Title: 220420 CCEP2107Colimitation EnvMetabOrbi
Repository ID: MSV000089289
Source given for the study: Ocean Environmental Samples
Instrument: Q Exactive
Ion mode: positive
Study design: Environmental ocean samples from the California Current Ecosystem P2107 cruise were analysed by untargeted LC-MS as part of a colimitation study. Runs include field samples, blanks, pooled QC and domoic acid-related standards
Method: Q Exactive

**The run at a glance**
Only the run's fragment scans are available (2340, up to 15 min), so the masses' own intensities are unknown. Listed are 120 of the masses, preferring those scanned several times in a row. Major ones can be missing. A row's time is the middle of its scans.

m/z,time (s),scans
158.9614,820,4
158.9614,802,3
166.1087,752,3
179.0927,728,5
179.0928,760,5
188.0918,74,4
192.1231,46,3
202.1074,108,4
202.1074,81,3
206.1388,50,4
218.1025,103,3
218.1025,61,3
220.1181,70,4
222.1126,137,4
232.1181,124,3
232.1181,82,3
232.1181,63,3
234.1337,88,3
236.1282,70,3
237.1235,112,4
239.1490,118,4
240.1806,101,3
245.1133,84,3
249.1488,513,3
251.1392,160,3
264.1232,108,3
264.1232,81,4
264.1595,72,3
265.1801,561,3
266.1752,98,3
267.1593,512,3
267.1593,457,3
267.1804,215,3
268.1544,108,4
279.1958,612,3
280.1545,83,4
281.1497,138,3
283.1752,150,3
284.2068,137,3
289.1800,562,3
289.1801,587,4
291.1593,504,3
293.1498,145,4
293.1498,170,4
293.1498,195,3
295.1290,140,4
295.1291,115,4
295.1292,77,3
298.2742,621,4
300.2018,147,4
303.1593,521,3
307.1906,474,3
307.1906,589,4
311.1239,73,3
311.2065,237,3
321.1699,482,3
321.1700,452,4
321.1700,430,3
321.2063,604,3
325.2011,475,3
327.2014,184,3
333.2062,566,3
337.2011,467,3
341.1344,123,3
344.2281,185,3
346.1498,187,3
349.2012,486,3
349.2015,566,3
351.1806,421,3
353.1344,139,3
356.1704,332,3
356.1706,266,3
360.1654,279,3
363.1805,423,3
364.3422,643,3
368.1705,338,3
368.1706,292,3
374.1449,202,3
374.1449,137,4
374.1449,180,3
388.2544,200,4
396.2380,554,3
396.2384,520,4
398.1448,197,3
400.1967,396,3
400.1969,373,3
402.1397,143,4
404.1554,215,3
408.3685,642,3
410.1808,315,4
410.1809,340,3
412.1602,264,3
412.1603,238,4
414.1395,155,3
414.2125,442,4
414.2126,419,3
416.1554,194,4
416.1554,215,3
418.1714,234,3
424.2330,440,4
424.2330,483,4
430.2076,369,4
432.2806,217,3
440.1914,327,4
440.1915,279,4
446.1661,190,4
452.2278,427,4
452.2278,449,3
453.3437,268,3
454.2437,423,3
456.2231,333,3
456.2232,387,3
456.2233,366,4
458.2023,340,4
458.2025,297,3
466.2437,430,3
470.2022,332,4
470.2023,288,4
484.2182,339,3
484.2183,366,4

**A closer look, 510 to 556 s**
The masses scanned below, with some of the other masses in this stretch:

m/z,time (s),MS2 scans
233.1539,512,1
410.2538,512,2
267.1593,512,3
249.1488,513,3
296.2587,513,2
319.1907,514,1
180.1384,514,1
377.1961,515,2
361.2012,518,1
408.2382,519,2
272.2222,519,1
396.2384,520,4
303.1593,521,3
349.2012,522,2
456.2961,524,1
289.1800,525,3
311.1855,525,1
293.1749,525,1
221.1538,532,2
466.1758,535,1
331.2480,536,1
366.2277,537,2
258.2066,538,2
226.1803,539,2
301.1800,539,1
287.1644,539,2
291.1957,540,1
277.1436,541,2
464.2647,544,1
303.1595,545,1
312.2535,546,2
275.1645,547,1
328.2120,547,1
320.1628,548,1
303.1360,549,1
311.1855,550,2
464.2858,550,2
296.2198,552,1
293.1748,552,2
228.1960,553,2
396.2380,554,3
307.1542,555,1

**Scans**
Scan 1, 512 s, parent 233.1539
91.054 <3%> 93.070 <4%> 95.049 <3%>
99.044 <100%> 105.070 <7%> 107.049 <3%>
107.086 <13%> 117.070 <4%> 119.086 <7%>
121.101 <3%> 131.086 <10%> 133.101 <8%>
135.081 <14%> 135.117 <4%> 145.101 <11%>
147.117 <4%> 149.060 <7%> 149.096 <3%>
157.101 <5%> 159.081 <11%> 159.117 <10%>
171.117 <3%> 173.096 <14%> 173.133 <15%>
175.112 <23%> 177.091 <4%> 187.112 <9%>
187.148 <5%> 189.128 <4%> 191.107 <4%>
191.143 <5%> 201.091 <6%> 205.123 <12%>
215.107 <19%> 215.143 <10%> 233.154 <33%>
Composition C15H21O2+; not identified further.
Peak assignments:
  93.070 = C7H9+ (C8H12O2 lost)
  99.044 = C5H7O2+ (C10H14 lost)
  105.070 = C8H9+ (C7H12O2 lost)
  107.086 = C8H11+ (C7H10O2 lost)
  119.086 = C9H11+ (C6H10O2 lost)
  131.086 = C10H11+ (C5H10O2 lost)
  135.081 = C9H11O+ (C6H10O lost)
  147.117 = C11H15+ (C4H6O2 lost)
  149.060 = C9H9O2+ (C6H12 lost)
  157.101 = C12H13+ (C3H8O2 lost)
  159.081 = C11H11O+ (C4H10O lost)
  159.117 = C12H15+ (C3H6O2 lost)
  173.096 = C12H13O+ (C3H8O lost)
  173.133 = C13H17+ (C2H4O2 lost)
  175.112 = C12H15O+ (C3H6O lost)
  187.112 = C13H15O+ (C2H6O lost)
  187.148 = C14H19+ (CH2O2 lost)
  189.128 = C13H17O+ (C2H4O lost)
  191.143 = C13H19O+ (C2H2O lost)
  205.123 = C13H17O2+ (C2H4 lost)
  215.143 = C15H19O+ (H2O lost)
  233.154 = precursor

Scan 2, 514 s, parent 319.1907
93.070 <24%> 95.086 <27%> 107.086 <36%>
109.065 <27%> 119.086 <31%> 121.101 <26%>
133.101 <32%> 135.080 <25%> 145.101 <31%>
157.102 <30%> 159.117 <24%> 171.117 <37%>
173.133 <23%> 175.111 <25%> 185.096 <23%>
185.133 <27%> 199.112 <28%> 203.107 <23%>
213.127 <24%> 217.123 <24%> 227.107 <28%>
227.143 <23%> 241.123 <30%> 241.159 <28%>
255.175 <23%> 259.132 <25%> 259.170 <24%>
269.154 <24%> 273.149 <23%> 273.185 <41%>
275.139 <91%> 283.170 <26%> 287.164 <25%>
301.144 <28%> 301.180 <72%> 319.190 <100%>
Composition C19H27O4+; not identified further.
Peak assignments:
  93.070 = C7H9+
  95.086 = C7H11+
  107.086 = C8H11+
  109.065 = C7H9O+
  119.086 = C9H11+
  121.101 = C9H13+ (C10H14O4 lost)
  135.080 = C9H11O+ (C10H16O3 lost)
  157.102 = C12H13+ (C7H14O4 lost)
  159.117 = C12H15+ (C7H12O4 lost)
  171.117 = C13H15+ (C6H12O4 lost)
  173.133 = C13H17+ (C6H10O4 lost)
  175.111 = C12H15O+ (C7H12O3 lost)
  185.096 = C13H13O+ (C6H14O3 lost)
  185.133 = C14H17+ (C5H10O4 lost)
  199.112 = C14H15O+ (C5H12O3 lost)
  203.107 = C13H15O2+ (C6H12O2 lost)
  213.127 = C15H17O+ (C4H10O3 lost)
  217.123 = C14H17O2+ (C5H10O2 lost)
  227.143 = C16H19O+ (C3H8O3 lost)
  241.123 = C16H17O2+
  241.159 = C17H21O+ (C2H6O3 lost)
  255.175 = C18H23O+ (CH2O2 + H2O lost)
  259.132 = C16H19O3+ (C3H8O lost)
  259.170 = C17H23O2+ (C2H4O2 lost)
  269.154 = C18H21O2+
  273.149 = C17H21O3+ (C2H6O lost)
  273.185 = C18H25O2+ (CH2O2 lost)
  283.170 = C19H23O2+ (2 H2O lost)
  287.164 = C18H23O3+ (CH4O lost)
  301.180 = C19H25O3+ (H2O lost)
  319.190 = precursor

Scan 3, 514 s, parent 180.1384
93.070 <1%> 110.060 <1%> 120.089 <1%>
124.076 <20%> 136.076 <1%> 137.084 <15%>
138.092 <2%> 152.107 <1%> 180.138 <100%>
Composition C11H18NO+; not identified further.
Peak assignments:
  110.060 = C6H8NO+ (C5H10 lost)
  124.076 = C7H10NO+ (C4H8 lost)
  136.076 = C8H10NO+ (C3H8 lost)
  137.084 = C8H11NO+•
  138.092 = C8H12NO+ (C3H6 lost)
  180.138 = precursor

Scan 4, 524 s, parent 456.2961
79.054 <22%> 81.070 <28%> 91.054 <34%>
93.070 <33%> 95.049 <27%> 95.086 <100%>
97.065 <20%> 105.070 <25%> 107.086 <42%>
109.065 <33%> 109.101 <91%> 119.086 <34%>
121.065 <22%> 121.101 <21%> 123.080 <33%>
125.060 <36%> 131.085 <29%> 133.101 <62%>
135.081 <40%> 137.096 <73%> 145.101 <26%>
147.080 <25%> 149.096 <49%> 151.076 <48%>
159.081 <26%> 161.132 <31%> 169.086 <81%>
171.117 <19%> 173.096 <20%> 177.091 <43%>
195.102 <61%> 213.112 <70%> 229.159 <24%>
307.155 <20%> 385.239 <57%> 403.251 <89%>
Likely formula C24H38O7 ([M+NH4]+, ion C24H42NO7+).
Peak assignments:
  79.054 = C6H7+
  81.070 = C6H9+
  91.054 = C7H7+
  93.070 = C7H9+
  95.049 = C6H7O+
  95.086 = C7H11+
  97.065 = C6H9O+
  105.070 = C8H9+
  107.086 = C8H11+
  109.065 = C7H9O+
  109.101 = C8H13+
  119.086 = C9H11+
  121.065 = C8H9O+
  121.101 = C9H13+
  123.080 = C8H11O+
  125.060 = C7H9O2+
  131.085 = C10H11+
  135.081 = C9H11O+
  137.096 = C9H13O+
  147.080 = C10H11O+
  149.096 = C10H13O+
  151.076 = C9H11O2+
  159.081 = C11H11O+
  161.132 = C12H17+
  169.086 = C9H13O3+
  171.117 = C13H15+
  173.096 = C12H13O+
  177.091 = C11H13O2+
  195.102 = C11H15O3+
  213.112 = C11H17O4+
  229.159 = C16H21O+

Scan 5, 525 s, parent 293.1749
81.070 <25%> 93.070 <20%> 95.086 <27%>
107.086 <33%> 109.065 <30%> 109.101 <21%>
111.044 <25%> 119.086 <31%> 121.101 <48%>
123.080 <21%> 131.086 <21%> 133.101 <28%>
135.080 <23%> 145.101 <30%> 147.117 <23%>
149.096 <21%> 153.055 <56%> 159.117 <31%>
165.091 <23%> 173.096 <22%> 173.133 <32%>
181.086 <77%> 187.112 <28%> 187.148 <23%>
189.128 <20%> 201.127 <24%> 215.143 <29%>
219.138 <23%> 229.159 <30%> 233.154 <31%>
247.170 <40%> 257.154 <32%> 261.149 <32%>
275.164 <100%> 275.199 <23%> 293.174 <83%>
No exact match. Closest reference: parthenolide, C=C1C(=O)OC2C1CCC(C)=CCCC1(C)OC21 ([M+H]+ 249.1485), shifted by +44.0262 (+C2H4O). Formula C17H24O4, [M+H]+. Treat the relationship as a lead only.
Peak assignments:
  81.070 = C6H9+
  93.070 = C7H9+
  95.086 = C7H11+ (C10H14O4 lost)
  107.086 = C8H11+ (C9H14O4 lost)
  109.065 = C7H9O+ (C10H16O3 lost)
  109.101 = C8H13+ (C9H12O4 lost)
  119.086 = C9H11+ (C8H14O4 lost)
  121.101 = C9H13+ (C8H12O4 lost)
  123.080 = C8H11O+ (C9H14O3 lost)
  131.086 = C10H11+ (C7H14O4 lost)
  135.080 = C9H11O+ (C8H14O3 lost)
  147.117 = C11H15+ (C6H10O4 lost)
  149.096 = C10H13O+ (C7H12O3 lost)
  159.117 = C12H15+ (C5H10O4 lost)
  165.091 = C10H13O2+ (C7H12O2 lost)
  173.096 = C12H13O+ (C5H12O3 lost)
  181.086 = C10H13O3+ (C7H12O lost)
  187.112 = C13H15O+ (C4H10O3 lost)
  187.148 = C14H19+ (C3H6O4 lost)
  189.128 = C13H17O+ (C4H8O3 lost)
  201.127 = C14H17O+ (C3H8O3 lost)
  215.143 = C15H19O+ (C2H6O3 lost)
  219.138 = C14H19O2+ (C3H6O2 lost)
  229.159 = C16H21O+ (CH2O2 + H2O lost)
  233.154 = C15H21O2+ (C2H4O2 lost)
  247.170 = C16H23O2+ (CH2O2 lost)
  257.154 = C17H21O2+ (2 H2O lost)
  275.164 = C17H23O3+ (H2O lost)
  293.174 = precursor

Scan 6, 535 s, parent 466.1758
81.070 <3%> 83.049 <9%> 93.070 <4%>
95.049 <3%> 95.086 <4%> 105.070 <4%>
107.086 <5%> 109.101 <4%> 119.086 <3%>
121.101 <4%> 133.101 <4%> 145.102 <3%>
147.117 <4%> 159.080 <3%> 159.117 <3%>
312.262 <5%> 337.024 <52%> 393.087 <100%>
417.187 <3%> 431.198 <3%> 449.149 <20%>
Precursor loses NH3 to 449.149. Tentative formulas, best first: C28H24N3O4+, score 0.56. Top candidate: [M+H]+ of C28H23N3O4. Under C28H24N3O4+: peaks explained: 449.149 C28H21N2O4+, 393.087 C24H13N2O4+, 109.101 C8H13+, 107.086 C8H11+, 95.086 C7H11+, 83.049 C5H7O+. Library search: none.

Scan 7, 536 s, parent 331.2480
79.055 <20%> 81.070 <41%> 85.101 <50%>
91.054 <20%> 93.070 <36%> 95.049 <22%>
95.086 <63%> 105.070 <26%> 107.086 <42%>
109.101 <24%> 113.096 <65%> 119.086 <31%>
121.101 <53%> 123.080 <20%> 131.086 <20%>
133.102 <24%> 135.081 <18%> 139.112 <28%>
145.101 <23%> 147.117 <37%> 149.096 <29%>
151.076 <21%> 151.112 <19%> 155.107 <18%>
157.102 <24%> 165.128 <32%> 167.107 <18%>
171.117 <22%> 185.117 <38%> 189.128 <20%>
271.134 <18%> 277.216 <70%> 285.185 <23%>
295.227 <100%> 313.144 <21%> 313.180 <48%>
Likely formula C18H34O5 ([M+H]+, ion C18H35O5+).
Peak assignments:
  79.055 = C6H7+
  81.070 = C6H9+
  85.101 = C6H13+
  91.054 = C7H7+
  93.070 = C7H9+
  95.049 = C6H7O+
  95.086 = C7H11+
  105.070 = C8H9+
  107.086 = C8H11+
  109.101 = C8H13+
  113.096 = C7H13O+
  119.086 = C9H11+
  121.101 = C9H13+
  123.080 = C8H11O+
  131.086 = C10H11+
  135.081 = C9H11O+
  139.112 = C9H15O+ (C9H20O4 lost)
  147.117 = C11H15+
  149.096 = C10H13O+
  151.076 = C9H11O2+
  151.112 = C10H15O+
  155.107 = C9H15O2+ (C9H20O3 lost)
  157.102 = C12H13+
  165.128 = C11H17O+
  167.107 = C10H15O2+
  171.117 = C13H15+
  185.117 = C10H17O3+ (C8H18O2 lost)
  277.216 = C18H29O2+ (3 H2O lost)
  295.227 = C18H31O3+ (2 H2O lost)

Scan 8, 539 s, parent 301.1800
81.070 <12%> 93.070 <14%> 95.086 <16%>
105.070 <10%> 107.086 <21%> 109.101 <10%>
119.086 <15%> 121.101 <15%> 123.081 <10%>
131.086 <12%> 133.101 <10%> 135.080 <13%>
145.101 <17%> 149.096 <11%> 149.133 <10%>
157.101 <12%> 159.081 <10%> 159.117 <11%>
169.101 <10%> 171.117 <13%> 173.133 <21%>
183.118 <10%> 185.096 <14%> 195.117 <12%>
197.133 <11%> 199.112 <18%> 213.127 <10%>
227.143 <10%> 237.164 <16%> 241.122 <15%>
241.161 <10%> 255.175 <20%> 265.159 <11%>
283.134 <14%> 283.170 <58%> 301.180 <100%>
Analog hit: 3,8,12,16-tetramethyl-7,18-dioxatricyclo[13.3.0.06,8]octadeca-2,11,15-trien-17-one | CC1=CCCC2(C)OC2CCC(C)=CC2OC(=O)C(C)=C2CC1 | [M+H]+ | delta -16.0313 | -CH4. Ion C19H25O3+, neutral C19H24O3. The scaffold is a hypothesis.
Peak assignments:
  81.070 = C6H9+
  93.070 = C7H9+
  95.086 = C7H11+
  105.070 = C8H9+ (C11H16O3 lost)
  107.086 = C8H11+ (C11H14O3 lost)
  109.101 = C8H13+ (C11H12O3 lost)
  119.086 = C9H11+ (C10H14O3 lost)
  121.101 = C9H13+ (C10H12O3 lost)
  131.086 = C10H11+ (C9H14O3 lost)
  135.080 = C9H11O+ (C10H14O2 lost)
  149.096 = C10H13O+ (C9H12O2 lost)
  149.133 = C11H17+ (C8H8O3 lost)
  157.101 = C12H13+ (C7H12O3 lost)
  159.081 = C11H11O+ (C8H14O2 lost)
  159.117 = C12H15+ (C7H10O3 lost)
  169.101 = C13H13+ (C6H12O3 lost)
  171.117 = C13H15+ (C6H10O3 lost)
  173.133 = C13H17+ (C6H8O3 lost)
  183.118 = C14H15+ (C5H10O3 lost)
  185.096 = C13H13O+ (C6H12O2 lost)
  195.117 = C15H15+ (C4H10O3 lost)
  197.133 = C15H17+ (C4H8O3 lost)
  237.164 = C18H21+ (CH2O2 + H2O lost)
  255.175 = C18H23O+ (CH2O2 lost)
  265.159 = C19H21O+ (2 H2O lost)
  283.170 = C19H23O2+ (H2O lost)
  301.180 = precursor

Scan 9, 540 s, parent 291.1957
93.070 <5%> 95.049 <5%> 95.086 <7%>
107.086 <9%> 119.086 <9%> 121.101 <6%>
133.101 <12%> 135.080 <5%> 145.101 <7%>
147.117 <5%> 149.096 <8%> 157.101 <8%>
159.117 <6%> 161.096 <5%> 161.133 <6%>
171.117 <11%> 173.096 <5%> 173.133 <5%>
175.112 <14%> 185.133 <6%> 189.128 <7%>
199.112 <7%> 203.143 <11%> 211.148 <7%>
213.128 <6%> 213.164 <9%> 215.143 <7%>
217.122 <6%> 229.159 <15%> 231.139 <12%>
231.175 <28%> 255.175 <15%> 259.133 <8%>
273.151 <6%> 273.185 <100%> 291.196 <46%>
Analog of parthenolide (C=C1C(=O)OC2C1CCC(C)=CCCC1(C)OC21); mass difference +42.0470, +C3H6. Formula C18H26O3, [M+H]+. The formula is firmer than the structure.
Peak assignments:
  93.070 = C7H9+ (C11H18O3 lost)
  95.086 = C7H11+ (C11H16O3 lost)
  107.086 = C8H11+ (C10H16O3 lost)
  119.086 = C9H11+ (C9H16O3 lost)
  121.101 = C9H13+ (C9H14O3 lost)
  147.117 = C11H15+ (C7H12O3 lost)
  157.101 = C12H13+ (C6H14O3 lost)
  159.117 = C12H15+ (C6H12O3 lost)
  161.096 = C11H13O+ (C7H14O2 lost)
  161.133 = C12H17+ (C6H10O3 lost)
  171.117 = C13H15+ (C5H12O3 lost)
  173.096 = C12H13O+ (C6H14O2 lost)
  173.133 = C13H17+ (C5H10O3 lost)
  175.112 = C12H15O+ (C6H12O2 lost)
  185.133 = C14H17+ (C4H10O3 lost)
  189.128 = C13H17O+ (C5H10O2 lost)
  203.143 = C14H19O+ (C4H8O2 lost)
  213.128 = C15H17O+
  213.164 = C16H21+ (C2H6O3 lost)
  215.143 = C15H19O+ (C3H8O2 lost)
  217.122 = C14H17O2+ (C4H10O lost)
  231.139 = C15H19O2+ (C3H8O lost)
  231.175 = C16H23O+ (C2H4O2 lost)
  255.175 = C18H23O+ (2 H2O lost)
  273.185 = C18H25O2+ (H2O lost)
  291.196 = precursor

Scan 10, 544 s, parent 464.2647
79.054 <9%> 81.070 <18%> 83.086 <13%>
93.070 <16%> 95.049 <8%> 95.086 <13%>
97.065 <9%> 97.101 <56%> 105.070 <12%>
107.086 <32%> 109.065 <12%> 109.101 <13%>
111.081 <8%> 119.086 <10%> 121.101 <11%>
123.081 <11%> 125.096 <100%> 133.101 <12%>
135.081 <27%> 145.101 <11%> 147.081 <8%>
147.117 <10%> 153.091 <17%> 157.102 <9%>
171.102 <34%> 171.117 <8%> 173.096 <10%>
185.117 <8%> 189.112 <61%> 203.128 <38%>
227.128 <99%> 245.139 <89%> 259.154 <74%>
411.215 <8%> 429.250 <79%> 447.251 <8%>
Composition C25H38NO7+; not identified further.
Peak assignments:
  79.054 = C6H7+
  81.070 = C6H9+
  83.086 = C6H11+
  93.070 = C7H9+
  95.049 = C6H7O+
  95.086 = C7H11+
  97.065 = C6H9O+
  97.101 = C7H13+
  105.070 = C8H9+
  107.086 = C8H11+
  109.065 = C7H9O+
  109.101 = C8H13+
  111.081 = C7H11O+
  119.086 = C9H11+
  121.101 = C9H13+
  123.081 = C8H11O+
  125.096 = C8H13O+
  135.081 = C9H11O+
  147.081 = C10H11O+
  147.117 = C11H15+
  153.091 = C9H13O2+
  157.102 = C12H13+
  171.102 = C9H15O3+
  171.117 = C13H15+
  173.096 = C12H13O+
  185.117 = C10H17O3+
  189.112 = C9H17O4+
  203.128 = C10H19O4+
  227.128 = C12H19O4+
  245.139 = C12H21O5+
  259.154 = C13H23O5+
  429.250 = C25H35NO5+•

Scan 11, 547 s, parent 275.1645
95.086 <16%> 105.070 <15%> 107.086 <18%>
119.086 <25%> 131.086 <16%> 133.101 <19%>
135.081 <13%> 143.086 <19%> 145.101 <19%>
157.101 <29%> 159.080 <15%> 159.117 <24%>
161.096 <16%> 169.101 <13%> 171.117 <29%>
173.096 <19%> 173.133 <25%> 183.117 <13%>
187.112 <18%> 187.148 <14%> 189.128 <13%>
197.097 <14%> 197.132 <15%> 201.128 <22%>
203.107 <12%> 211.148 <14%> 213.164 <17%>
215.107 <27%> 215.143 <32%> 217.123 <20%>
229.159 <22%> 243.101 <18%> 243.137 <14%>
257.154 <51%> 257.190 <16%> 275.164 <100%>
Composition C17H23O3+; not identified further.
Peak assignments:
  95.086 = C7H11+ (C10H12O3 lost)
  105.070 = C8H9+ (C9H14O3 lost)
  107.086 = C8H11+ (C9H12O3 lost)
  119.086 = C9H11+ (C8H12O3 lost)
  131.086 = C10H11+ (C7H12O3 lost)
  135.081 = C9H11O+ (C8H12O2 lost)
  143.086 = C11H11+ (C6H12O3 lost)
  157.101 = C12H13+ (C5H10O3 lost)
  159.080 = C11H11O+ (C6H12O2 lost)
  159.117 = C12H15+ (C5H8O3 lost)
  161.096 = C11H13O+ (C6H10O2 lost)
  169.101 = C13H13+ (C4H10O3 lost)
  171.117 = C13H15+ (C4H8O3 lost)
  173.096 = C12H13O+ (C5H10O2 lost)
  173.133 = C13H17+ (C4H6O3 lost)
  183.117 = C14H15+ (C3H8O3 lost)
  187.112 = C13H15O+ (C4H8O2 lost)
  187.148 = C14H19+ (C3H4O3 lost)
  189.128 = C13H17O+ (C4H6O2 lost)
  197.097 = C14H13O+
  197.132 = C15H17+ (C2H6O3 lost)
  201.128 = C14H17O+ (C3H6O2 lost)
  203.107 = C13H15O2+ (C4H8O lost)
  211.148 = C16H19+ (CH2O2 + H2O lost)
  213.164 = C16H21+ (CH2O3 lost)
  215.107 = C14H15O2+ (C3H8O lost)
  215.143 = C15H19O+ (C2H4O2 lost)
  217.123 = C14H17O2+ (C3H6O lost)
  229.159 = C16H21O+ (CH2O2 lost)
  243.137 = C16H19O2+ (CH4O lost)
  257.154 = C17H21O2+ (H2O lost)
  275.164 = precursor

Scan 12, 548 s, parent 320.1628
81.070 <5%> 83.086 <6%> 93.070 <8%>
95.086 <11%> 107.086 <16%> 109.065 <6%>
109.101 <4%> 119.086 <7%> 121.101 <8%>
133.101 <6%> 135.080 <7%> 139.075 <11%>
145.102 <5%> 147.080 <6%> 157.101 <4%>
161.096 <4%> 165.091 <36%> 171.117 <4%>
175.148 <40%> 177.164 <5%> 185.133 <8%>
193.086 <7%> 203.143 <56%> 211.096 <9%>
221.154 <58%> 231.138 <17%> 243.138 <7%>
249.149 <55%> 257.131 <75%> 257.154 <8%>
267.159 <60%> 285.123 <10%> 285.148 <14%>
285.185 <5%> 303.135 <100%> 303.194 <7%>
Composition C15H27ClNO4+; not identified further.
Peak assignments:
  81.070 = C6H9+
  83.086 = C6H11+
  93.070 = C7H9+
  95.086 = C7H11+
  107.086 = C8H11+
  109.065 = C7H9O+
  109.101 = C8H13+
  119.086 = C9H11+
  121.101 = C9H13+ (C6H14ClNO4 lost)
  135.080 = C9H11O+
  139.075 = C8H11O2+ (C7H16ClNO2 lost)
  147.080 = C10H11O+
  157.101 = C12H13+
  161.096 = C11H13O+
  165.091 = C10H13O2+
  175.148 = C13H19+
  177.164 = C13H21+ (C2H6ClNO4 lost)
  185.133 = C14H17+
  203.143 = C14H19O+
  221.154 = C14H21O2+
  257.131 = C14H22ClO2+ (CH5NO2 lost)
  285.148 = C15H24ClNO2+•

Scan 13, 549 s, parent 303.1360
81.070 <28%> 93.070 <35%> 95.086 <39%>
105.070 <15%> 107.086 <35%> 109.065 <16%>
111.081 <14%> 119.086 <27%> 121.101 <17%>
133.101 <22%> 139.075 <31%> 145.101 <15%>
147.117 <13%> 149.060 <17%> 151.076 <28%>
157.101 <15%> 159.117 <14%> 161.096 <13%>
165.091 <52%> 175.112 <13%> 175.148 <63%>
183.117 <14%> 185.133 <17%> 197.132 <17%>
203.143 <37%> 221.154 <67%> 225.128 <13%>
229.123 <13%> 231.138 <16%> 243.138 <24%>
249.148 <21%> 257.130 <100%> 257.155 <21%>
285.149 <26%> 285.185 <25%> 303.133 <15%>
Composition C15H24ClO4+; not identified further. This ion alone may not settle the call.
Peak assignments:
  81.070 = C6H9+
  93.070 = C7H9+
  95.086 = C7H11+
  105.070 = C8H9+ (C7H15ClO4 lost)
  107.086 = C8H11+ (C7H13ClO4 lost)
  109.065 = C7H9O+ (C8H15ClO3 lost)
  111.081 = C7H11O+ (C8H13ClO3 lost)
  119.086 = C9H11+ (C6H13ClO4 lost)
  121.101 = C9H13+ (C6H11ClO4 lost)
  139.075 = C8H11O2+ (C7H13ClO2 lost)
  147.117 = C11H15+ (C4H9ClO4 lost)
  149.060 = C9H9O2+
  151.076 = C9H11O2+ (C6H13ClO2 lost)
  157.101 = C12H13+
  159.117 = C12H15+
  161.096 = C11H13O+
  165.091 = C10H13O2+ (C5H11ClO2 lost)
  175.112 = C12H15O+
  175.148 = C13H19+ (C2H5ClO4 lost)
  183.117 = C14H15+
  185.133 = C14H17+
  197.132 = C15H17+
  203.143 = C14H19O+
  221.154 = C14H21O2+ (CH3ClO2 lost)
  231.138 = C15H19O2+
  249.148 = C15H21O3+
  257.130 = C14H22ClO2+ (CH2O2 lost)
  303.133 = precursor

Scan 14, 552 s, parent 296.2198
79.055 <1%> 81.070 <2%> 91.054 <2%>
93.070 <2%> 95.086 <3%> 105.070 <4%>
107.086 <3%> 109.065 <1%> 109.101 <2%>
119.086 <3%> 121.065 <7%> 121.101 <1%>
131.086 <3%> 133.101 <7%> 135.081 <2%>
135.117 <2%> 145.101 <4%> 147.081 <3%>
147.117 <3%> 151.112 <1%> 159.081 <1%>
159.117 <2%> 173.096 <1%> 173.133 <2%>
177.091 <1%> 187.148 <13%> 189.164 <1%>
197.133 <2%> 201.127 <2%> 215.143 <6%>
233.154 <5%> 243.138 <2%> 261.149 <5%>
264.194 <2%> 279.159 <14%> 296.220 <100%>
Precursor loses CH4O to 264.194. Fragments with one fitting formula: 95.086 C7H11+, 93.070 C7H9+, 91.054 C7H7+, 81.070 C6H9+, 79.055 C6H7+. No formula scored well. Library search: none.

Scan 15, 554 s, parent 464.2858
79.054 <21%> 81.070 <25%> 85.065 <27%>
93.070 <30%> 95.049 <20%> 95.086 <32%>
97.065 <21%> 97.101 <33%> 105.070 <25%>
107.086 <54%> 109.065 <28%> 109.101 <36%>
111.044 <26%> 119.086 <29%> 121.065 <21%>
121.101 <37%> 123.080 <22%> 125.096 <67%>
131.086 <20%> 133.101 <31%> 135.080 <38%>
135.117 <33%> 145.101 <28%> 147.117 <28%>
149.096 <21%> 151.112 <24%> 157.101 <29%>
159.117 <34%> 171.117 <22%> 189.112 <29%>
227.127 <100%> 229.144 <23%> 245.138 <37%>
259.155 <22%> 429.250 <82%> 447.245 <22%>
Ion formula probably C22H42NO9+.
Peak assignments:
  79.054 = C6H7+
  81.070 = C6H9+
  85.065 = C5H9O+
  93.070 = C7H9+
  95.049 = C6H7O+
  95.086 = C7H11+
  97.065 = C6H9O+
  97.101 = C7H13+
  105.070 = C8H9+
  107.086 = C8H11+
  109.065 = C7H9O+
  109.101 = C8H13+
  111.044 = C6H7O2+
  119.086 = C9H11+
  121.065 = C8H9O+
  121.101 = C9H13+
  123.080 = C8H11O+
  125.096 = C8H13O+
  131.086 = C10H11+
  135.080 = C9H11O+
  135.117 = C10H15+
  147.117 = C11H15+
  149.096 = C10H13O+
  151.112 = C10H15O+
  157.101 = C12H13+
  159.117 = C12H15+
  171.117 = C13H15+
  189.112 = C9H17O4+
  227.127 = C12H19O4+
  229.144 = C12H21O4+
  245.138 = C12H21O5+
  259.155 = C13H23O5+
  429.250 = C22H37O8+ (H2O + NH3 lost)

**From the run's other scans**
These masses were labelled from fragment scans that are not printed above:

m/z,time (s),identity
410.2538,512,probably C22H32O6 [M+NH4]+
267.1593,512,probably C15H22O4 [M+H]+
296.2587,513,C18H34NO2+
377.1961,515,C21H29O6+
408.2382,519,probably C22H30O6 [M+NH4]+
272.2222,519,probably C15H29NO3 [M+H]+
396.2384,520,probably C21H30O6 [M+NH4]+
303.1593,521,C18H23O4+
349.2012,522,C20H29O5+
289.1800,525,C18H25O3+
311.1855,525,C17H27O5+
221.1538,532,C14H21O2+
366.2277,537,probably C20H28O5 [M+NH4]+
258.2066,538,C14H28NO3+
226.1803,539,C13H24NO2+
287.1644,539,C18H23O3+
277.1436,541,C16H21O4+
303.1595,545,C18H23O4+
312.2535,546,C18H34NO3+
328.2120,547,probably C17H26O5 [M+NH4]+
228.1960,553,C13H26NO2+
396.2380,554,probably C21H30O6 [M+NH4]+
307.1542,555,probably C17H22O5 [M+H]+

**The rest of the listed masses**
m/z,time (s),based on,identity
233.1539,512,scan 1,C15H21O2+
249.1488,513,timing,probably [M+H-H2O]+ of the molecule that gives 267.1593 (C15H22O4)
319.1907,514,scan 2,C19H27O4+
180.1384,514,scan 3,C11H18NO+
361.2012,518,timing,probably [M+H-H2O]+ of the molecule that gives 396.2384 (C21H30O6)
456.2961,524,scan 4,probably C24H38O7 [M+NH4]+
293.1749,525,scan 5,probably C17H24O4 [M+H]+
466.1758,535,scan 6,unlabelled
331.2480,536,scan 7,probably C18H34O5 [M+H]+
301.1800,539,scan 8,probably C19H24O3 [M+H]+
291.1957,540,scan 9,probably C18H26O3 [M+H]+
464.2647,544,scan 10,C25H38NO7+
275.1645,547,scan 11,C17H23O3+
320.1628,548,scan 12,C15H27ClNO4+
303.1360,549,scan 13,probably C15H24ClO4+
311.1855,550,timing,probably [M+H]+ of the molecule that gives 328.2120 (C17H26O5)
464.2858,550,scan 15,tentatively C22H42NO9+
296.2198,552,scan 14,unlabelled
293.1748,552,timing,probably [M+H-H2O]+ of the molecule that gives 328.2120 (C17H26O5)

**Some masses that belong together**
- At 512 s, 2 masses probably come from one molecule, C15H22O4: 267.1593 [M+H]+ and 249.1488 [M+H-H2O]+.
- At 520 s, 2 masses probably come from one molecule, C21H30O6: 396.2384 [M+NH4]+ and 361.2012 [M+H-H2O]+.
- At 547 s, 3 masses probably come from one molecule, C17H26O5: 328.2120 [M+NH4]+, 311.1855 [M+H]+ and 293.1748 [M+H-H2O]+.